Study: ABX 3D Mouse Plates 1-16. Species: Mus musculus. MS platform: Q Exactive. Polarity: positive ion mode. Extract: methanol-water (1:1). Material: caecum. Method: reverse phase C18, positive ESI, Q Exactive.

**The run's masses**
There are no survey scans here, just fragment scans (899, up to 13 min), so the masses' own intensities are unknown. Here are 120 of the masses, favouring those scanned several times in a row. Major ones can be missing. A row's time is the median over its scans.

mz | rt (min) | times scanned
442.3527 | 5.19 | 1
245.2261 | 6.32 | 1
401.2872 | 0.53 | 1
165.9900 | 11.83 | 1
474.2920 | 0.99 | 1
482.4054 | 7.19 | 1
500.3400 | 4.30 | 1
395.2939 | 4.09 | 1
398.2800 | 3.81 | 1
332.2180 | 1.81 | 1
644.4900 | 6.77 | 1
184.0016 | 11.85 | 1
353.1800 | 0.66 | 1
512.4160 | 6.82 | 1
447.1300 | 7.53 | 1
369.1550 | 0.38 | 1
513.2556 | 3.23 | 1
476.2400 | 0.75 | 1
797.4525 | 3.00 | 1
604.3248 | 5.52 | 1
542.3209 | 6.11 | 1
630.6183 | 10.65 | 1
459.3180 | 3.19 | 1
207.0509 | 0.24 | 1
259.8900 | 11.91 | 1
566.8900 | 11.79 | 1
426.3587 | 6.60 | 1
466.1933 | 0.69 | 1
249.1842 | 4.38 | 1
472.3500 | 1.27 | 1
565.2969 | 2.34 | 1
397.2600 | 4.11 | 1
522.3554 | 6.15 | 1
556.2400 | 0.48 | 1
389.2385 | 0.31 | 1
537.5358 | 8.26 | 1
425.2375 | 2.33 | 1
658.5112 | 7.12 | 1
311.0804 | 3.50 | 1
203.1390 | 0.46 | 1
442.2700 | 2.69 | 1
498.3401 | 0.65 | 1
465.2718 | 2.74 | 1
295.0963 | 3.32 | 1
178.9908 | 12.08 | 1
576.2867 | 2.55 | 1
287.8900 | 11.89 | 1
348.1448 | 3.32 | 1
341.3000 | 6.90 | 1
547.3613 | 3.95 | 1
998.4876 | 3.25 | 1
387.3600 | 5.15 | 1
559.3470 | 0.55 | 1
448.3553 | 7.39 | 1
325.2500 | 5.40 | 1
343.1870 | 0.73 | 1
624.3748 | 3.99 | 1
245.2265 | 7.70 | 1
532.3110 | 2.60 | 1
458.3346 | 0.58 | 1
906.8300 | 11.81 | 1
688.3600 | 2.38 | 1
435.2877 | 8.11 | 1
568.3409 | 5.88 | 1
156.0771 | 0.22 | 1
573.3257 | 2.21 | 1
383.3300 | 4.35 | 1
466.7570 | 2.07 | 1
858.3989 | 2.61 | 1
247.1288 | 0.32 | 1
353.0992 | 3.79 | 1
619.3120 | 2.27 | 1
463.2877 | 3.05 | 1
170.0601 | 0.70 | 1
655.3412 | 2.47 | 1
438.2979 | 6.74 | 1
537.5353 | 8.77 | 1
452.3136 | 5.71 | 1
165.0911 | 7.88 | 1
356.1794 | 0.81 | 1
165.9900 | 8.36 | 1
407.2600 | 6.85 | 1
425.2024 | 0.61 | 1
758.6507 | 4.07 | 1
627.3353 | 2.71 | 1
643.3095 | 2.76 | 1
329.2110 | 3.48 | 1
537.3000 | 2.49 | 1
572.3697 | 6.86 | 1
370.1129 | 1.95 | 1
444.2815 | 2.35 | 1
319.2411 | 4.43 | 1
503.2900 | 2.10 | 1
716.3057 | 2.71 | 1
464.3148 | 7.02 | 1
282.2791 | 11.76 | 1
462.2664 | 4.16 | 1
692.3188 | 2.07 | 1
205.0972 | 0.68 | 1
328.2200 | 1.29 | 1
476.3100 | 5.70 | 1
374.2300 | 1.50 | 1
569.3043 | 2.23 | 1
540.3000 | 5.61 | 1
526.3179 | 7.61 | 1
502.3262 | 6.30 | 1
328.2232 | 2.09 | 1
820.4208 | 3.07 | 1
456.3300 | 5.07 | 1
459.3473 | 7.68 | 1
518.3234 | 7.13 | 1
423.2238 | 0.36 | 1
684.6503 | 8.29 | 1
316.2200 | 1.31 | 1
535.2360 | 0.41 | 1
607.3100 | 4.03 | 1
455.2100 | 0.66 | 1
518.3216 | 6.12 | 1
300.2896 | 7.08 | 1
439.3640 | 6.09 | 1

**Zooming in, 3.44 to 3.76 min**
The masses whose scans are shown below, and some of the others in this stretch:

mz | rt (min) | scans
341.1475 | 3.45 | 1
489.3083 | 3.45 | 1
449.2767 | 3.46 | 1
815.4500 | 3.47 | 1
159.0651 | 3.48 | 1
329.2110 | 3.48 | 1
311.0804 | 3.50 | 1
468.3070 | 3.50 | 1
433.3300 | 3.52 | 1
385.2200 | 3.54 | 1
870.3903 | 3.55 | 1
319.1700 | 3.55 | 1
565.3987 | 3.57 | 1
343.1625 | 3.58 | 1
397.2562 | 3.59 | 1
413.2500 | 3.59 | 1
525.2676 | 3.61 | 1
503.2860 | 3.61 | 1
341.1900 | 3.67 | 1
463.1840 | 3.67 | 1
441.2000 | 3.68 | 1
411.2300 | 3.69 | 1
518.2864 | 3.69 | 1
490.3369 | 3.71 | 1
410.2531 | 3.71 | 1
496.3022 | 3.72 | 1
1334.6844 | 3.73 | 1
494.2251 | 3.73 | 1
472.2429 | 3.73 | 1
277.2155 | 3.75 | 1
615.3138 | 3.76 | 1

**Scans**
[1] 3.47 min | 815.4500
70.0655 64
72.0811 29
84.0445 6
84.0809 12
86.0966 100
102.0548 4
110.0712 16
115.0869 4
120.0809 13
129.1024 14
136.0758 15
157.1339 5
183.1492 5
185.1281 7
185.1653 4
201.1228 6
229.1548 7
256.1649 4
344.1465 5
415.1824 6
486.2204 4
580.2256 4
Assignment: Fragments with one fitting formula: 157.1339 C8H17N2O+, 136.0758 C8H10NO+, 120.0809 C8H10N+, 110.0712 C5H8N3+, 86.0966 C5H12N+, 84.0809 C5H10N+, 84.0445 C4H6NO+, 72.0811 C4H10N+, 70.0655 C4H8N+.

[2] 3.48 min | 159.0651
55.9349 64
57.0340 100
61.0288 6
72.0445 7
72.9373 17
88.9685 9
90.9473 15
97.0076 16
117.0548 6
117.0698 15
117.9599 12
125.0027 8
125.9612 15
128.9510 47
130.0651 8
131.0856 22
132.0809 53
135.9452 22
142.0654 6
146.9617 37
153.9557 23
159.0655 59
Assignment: C7H11O4+; most likely C7H10O4 as [M+H]+. No structure assigned.

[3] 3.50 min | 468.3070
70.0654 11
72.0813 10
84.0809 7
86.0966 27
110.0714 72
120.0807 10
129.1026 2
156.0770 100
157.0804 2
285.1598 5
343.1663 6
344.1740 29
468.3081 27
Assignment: Tentative composition C24H42N3O6+. This scan alone may not settle the call.
Peak assignments: 468.3081 C24H42N3O6+ precursor | 156.0770 C6H10N3O2+ | 120.0807 C8H10N+ | 110.0714 C5H8N3+ | 86.0966 C5H12N+ | 84.0809 C5H10N+ | 72.0813 C4H10N+ | 70.0654 C4H8N+

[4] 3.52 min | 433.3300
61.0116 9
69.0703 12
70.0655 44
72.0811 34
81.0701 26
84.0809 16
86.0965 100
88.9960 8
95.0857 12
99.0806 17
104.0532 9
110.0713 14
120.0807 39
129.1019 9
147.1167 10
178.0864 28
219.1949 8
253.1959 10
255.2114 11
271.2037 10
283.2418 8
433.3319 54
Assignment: Fragments with one fitting formula: 147.1167 C11H15+, 120.0807 C8H10N+, 110.0713 C5H8N3+, 99.0806 C6H11O+, 95.0857 C7H11+, 86.0965 C5H12N+, 84.0809 C5H10N+, 81.0701 C6H9+, 72.0811 C4H10N+, 70.0655 C4H8N+, 69.0703 C5H9+.

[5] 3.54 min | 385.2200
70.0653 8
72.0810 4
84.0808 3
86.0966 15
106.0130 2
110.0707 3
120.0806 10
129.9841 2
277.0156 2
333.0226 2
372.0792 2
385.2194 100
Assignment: Fragments with one fitting formula: 120.0806 C8H10N+, 110.0707 C5H8N3+, 86.0966 C5H12N+, 84.0808 C5H10N+, 72.0810 C4H10N+, 70.0653 C4H8N+. Candidate ion formulas, none certain: C16H29N6O5+, score 0.12.

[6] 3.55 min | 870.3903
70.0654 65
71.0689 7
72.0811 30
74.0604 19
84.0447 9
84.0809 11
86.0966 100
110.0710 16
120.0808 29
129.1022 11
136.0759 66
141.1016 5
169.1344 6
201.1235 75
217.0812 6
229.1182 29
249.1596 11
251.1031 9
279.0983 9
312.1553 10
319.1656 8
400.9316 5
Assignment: Fragments with one fitting formula: 169.1344 C9H17N2O+, 136.0759 C8H10NO+, 120.0808 C8H10N+, 110.0710 C5H8N3+, 86.0966 C5H12N+, 84.0809 C5H10N+, 84.0447 C4H6NO+, 74.0604 C3H8NO+, 72.0811 C4H10N+, 70.0654 C4H8N+.

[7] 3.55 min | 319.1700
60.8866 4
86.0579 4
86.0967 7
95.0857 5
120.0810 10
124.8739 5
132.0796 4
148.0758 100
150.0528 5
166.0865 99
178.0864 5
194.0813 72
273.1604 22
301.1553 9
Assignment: Fragments with one fitting formula: 120.0810 C8H10N+, 95.0857 C7H11+, 86.0967 C5H12N+.

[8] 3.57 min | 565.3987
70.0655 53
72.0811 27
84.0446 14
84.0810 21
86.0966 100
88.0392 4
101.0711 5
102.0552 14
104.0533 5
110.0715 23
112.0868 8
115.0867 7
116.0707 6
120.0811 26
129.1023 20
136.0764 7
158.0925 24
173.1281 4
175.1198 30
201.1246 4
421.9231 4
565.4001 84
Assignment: Fragments with one fitting formula: 158.0925 C6H12N3O2+, 136.0764 C8H10NO+, 120.0811 C8H10N+, 116.0707 C5H10NO2+, 115.0867 C5H11N2O+, 112.0868 C5H10N3+, 110.0715 C5H8N3+, 102.0552 C4H8NO2+, 101.0711 C4H9N2O+, 86.0966 C5H12N+, 84.0810 C5H10N+, 84.0446 C4H6NO+, 72.0811 C4H10N+, 70.0655 C4H8N+.

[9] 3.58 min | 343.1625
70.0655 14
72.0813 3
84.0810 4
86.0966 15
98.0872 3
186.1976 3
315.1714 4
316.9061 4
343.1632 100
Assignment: Tentative composition C17H24N2NaO4+. This scan alone may not settle the call.
Peak assignments: 343.1632 C17H24N2NaO4+ precursor | 86.0966 C5H12N+ | 84.0810 C5H10N+ | 72.0813 C4H10N+ | 70.0655 C4H8N+

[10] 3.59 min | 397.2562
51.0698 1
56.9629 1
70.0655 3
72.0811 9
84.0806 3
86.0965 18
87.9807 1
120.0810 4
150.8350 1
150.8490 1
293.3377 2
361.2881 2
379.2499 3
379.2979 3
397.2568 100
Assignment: Fragments with one fitting formula: 120.0810 C8H10N+, 86.0965 C5H12N+, 84.0806 C5H10N+, 72.0811 C4H10N+, 70.0655 C4H8N+.

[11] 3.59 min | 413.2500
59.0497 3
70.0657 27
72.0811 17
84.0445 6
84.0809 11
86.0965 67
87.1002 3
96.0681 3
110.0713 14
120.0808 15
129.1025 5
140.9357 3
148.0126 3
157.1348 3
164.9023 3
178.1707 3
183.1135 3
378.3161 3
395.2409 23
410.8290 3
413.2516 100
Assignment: Neutral losses: H2O to 395.2409. Fragments with one fitting formula: 120.0808 C8H10N+, 110.0713 C5H8N3+, 86.0965 C5H12N+, 84.0809 C5H10N+, 84.0445 C4H6NO+, 72.0811 C4H10N+, 70.0657 C4H8N+. Candidate ion formulas, none certain: C17H37N2O9+, score 0.24.

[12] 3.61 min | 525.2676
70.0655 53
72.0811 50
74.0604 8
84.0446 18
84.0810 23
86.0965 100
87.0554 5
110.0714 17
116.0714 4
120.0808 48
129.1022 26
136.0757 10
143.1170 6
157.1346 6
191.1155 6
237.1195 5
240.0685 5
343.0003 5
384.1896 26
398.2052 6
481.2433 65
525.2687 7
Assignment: Tentative composition C26H38N4NaO6+.
Peak assignments: 525.2687 C26H38N4NaO6+ precursor | 398.2052 C20H29N3NaO4+ | 384.1896 C19H27N3NaO4+ | 237.1195 C7H17N4O5+ | 191.1155 C9H16N2NaO+ | 157.1346 C8H17N2O+ | 136.0757 C8H10NO+ | 120.0808 C8H10N+ | 116.0714 C5H10NO2+ | 110.0714 C5H8N3+ | 87.0554 C3H7N2O+ | 86.0965 C5H12N+ | 84.0810 C5H10N+ | 84.0446 C4H6NO+ | 74.0604 C3H8NO+ | 72.0811 C4H10N+ | 70.0655 C4H8N+

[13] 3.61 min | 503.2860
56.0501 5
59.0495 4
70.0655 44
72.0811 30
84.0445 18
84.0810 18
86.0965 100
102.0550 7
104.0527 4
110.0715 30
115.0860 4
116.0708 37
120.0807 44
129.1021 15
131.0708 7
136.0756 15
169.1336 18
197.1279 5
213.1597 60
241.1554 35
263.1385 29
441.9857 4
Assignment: C26H39N4O6+; most likely C26H38N4O6 as [M+H]+. No structure assigned.
Peak assignments: 263.1385 C14H19N2O3+ | 241.1554 C12H21N2O3+ | 213.1597 C11H21N2O2+ | 197.1279 C10H17N2O2+ | 169.1336 C9H17N2O+ | 136.0756 C8H10NO+ | 131.0708 C6H11O3+ | 120.0807 C8H10N+ | 116.0708 C5H10NO2+ | 115.0860 C5H11N2O+ | 110.0715 C5H8N3+ | 102.0550 C4H8NO2+ | 86.0965 C5H12N+ | 84.0810 C5H10N+ | 84.0445 C4H6NO+ | 72.0811 C4H10N+ | 70.0655 C4H8N+ | 59.0495 C3H7O+ | 56.0501 C3H6N+

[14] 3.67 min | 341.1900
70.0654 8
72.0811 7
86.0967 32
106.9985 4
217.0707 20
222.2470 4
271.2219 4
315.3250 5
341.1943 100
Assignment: Fragments with one fitting formula: 86.0967 C5H12N+, 72.0811 C4H10N+, 70.0654 C4H8N+.

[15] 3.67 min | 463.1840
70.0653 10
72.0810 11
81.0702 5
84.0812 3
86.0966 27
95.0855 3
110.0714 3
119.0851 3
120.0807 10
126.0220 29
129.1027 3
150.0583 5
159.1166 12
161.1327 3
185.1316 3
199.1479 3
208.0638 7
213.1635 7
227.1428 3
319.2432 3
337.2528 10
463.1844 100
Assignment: [M+Na]+ of C24H28N2O6; best candidate, uncertain: Diferuloyl putrescine, COc1cc(C=CC(=O)NCCCCNC(=O)C=Cc2ccc(O)c(OC)c2)ccc1O.
Chance of each structure for C24H28N2O6 [M+Na]+: Diferuloyl putrescine, COc1cc(C=CC(=O)NCCCCNC(=O)C=Cc2ccc(O)c(OC)c2)ccc1O, p=0.62 | COc1ccc(C=CC(=O)NCCCCNC(=O)C=Cc2ccc(OC)c(O)c2)cc1O, p=0.05 | something else, p=0.33
Peak assignments: 463.1844 C24H28N2NaO6+ precursor | 227.1428 C16H19O+ | 213.1635 C16H21+ | 208.0638 C13H8N2O+• | 199.1479 C15H19+ | 161.1327 C12H17+ | 159.1166 C12H15+ | 120.0807 C8H10N+ | 119.0851 C9H11+ | 95.0855 C7H11+ | 86.0966 C5H12N+ | 84.0812 C5H10N+ | 81.0702 C6H9+ | 72.0810 C4H10N+ | 70.0653 C4H8N+

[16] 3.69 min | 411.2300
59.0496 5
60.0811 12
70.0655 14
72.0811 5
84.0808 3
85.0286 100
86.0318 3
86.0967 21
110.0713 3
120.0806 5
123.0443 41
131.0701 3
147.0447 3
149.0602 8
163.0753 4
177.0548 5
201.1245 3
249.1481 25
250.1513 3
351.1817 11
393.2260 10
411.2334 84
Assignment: Fragments with one fitting formula: 123.0443 C7H7O2+, 120.0806 C8H10N+, 86.0967 C5H12N+, 85.0286 C4H5O2+, 72.0811 C4H10N+, 70.0655 C4H8N+, 60.0811 C3H10N+. Candidate ion formulas, none certain: C21H35N2O4S+, score 0.09.

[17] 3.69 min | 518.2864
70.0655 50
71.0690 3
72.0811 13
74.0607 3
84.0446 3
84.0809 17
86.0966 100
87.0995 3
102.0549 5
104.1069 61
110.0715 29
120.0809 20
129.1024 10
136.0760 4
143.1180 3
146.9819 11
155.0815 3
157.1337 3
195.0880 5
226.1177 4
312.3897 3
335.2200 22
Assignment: Tentatively the lipid PC 15:0 (C23H46NO8P, [M+Na]+). This scan alone may not settle the call.
Peak assignments: 335.2200 C18H32NaO4+ | 146.9819 C2H5NaO4P+ | 136.0760 C8H10NO+ | 120.0809 C8H10N+ | 104.1069 C5H14NO+ | 102.0549 C4H8NO2+ | 86.0966 C5H12N+ | 84.0809 C5H10N+ | 72.0811 C4H10N+ | 70.0655 C4H8N+

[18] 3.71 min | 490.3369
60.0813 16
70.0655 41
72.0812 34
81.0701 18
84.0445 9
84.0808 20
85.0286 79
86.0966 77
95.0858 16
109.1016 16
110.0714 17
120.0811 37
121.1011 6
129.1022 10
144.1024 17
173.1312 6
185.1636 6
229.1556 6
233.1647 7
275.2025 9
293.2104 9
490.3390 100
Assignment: Tentatively the lipid CAR 18:1;O4 (C25H47NO8, [M+H]+). This scan alone may not settle the call.
Peak assignments: 490.3390 C25H48NO8+ precursor | 144.1024 C7H14NO2+ | 121.1011 C9H13+ | 120.0811 C8H10N+ | 109.1016 C8H13+ | 95.0858 C7H11+ | 86.0966 C5H12N+ | 85.0286 C4H5O2+ | 84.0808 C5H10N+ | 84.0445 C4H6NO+ | 81.0701 C6H9+ | 72.0812 C4H10N+ | 70.0655 C4H8N+ | 60.0813 C3H10N+

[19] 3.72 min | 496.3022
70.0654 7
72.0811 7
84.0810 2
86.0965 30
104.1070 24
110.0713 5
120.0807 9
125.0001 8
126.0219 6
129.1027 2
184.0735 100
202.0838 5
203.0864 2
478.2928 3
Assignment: C23H47NO8P+; most likely C23H46NO8P as [M+H]+. No structure assigned.
Peak assignments: 202.0838 C5H17NO5P+ | 184.0735 C5H15NO4P+ | 125.0001 C2H6O4P+ | 120.0807 C8H10N+ | 104.1070 C5H14NO+ | 86.0965 C5H12N+ | 72.0811 C4H10N+ | 70.0654 C4H8N+

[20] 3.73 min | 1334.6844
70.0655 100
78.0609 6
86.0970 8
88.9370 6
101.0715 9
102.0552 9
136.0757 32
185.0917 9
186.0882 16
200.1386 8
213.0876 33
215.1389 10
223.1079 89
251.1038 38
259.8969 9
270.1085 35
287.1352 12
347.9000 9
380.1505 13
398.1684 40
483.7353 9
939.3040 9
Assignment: Fragments with one fitting formula: 136.0757 C8H10NO+, 102.0552 C4H8NO2+, 101.0715 C4H9N2O+, 86.0970 C5H12N+, 70.0655 C4H8N+.

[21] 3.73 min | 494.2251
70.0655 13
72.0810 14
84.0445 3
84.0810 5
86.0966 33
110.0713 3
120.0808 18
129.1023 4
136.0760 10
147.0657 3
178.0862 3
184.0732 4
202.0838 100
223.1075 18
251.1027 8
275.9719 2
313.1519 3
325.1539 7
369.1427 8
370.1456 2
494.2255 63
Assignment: Fragments with one fitting formula: 136.0760 C8H10NO+, 120.0808 C8H10N+, 86.0966 C5H12N+, 72.0810 C4H10N+, 70.0655 C4H8N+.

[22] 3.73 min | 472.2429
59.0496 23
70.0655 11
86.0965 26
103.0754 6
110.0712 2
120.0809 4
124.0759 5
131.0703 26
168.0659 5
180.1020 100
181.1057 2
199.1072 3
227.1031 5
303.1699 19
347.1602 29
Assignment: Tentative composition C25H34N3O6+. This ion alone may not settle the call.
Peak assignments: 347.1602 C18H23N2O5+ | 303.1699 C17H23N2O3+ | 227.1031 C10H15N2O4+ | 180.1020 C10H14NO2+ | 168.0659 C8H10NO3+ | 131.0703 C6H11O3+ | 124.0759 C7H10NO+ | 103.0754 C5H11O2+ | 86.0965 C5H12N+ | 70.0655 C4H8N+ | 59.0496 C3H7O+

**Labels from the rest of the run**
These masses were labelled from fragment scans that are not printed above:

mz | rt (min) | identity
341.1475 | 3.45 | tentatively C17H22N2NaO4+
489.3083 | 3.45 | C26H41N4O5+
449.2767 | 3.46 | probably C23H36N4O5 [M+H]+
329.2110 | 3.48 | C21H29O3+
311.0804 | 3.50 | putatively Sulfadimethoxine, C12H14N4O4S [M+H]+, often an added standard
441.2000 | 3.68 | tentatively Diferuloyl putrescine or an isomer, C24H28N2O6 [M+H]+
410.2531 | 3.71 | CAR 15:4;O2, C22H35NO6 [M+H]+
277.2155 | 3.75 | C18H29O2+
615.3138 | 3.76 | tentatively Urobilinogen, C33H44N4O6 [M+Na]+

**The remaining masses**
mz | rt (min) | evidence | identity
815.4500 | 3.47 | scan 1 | unlabelled
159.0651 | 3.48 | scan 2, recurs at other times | probably C7H10O4 [M+H]+ (perhaps background, or a peak's tail)
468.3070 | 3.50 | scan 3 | tentatively C24H42N3O6+
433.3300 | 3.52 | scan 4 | unlabelled
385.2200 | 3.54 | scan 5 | unlabelled
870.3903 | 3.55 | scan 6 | unlabelled
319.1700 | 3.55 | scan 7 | unlabelled
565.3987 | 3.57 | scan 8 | unlabelled
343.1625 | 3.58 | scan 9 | tentatively C17H24N2NaO4+
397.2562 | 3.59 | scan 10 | unlabelled
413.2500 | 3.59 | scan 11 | unlabelled
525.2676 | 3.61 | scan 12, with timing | probably [M+Na]+ of the molecule that gives 503.2860 (C26H38N4O6)
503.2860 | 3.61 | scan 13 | probably C26H38N4O6 [M+H]+
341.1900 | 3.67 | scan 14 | unlabelled
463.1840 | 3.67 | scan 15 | tentatively Diferuloyl putrescine, C24H28N2O6 [M+Na]+
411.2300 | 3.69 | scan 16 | unlabelled
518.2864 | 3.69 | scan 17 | tentatively PC 15:0, C23H46NO8P [M+Na]+
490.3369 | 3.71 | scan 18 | tentatively CAR 18:1;O4, C25H47NO8 [M+H]+
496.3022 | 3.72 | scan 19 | probably C23H46NO8P [M+H]+
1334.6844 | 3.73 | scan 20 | unlabelled
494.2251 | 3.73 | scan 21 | unlabelled
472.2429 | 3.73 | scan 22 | tentatively C25H34N3O6+

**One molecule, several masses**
- At 3.61 min, 2 masses probably come from one molecule, C26H38N4O6: 503.2860 [M+H]+ and 525.2676 [M+Na]+.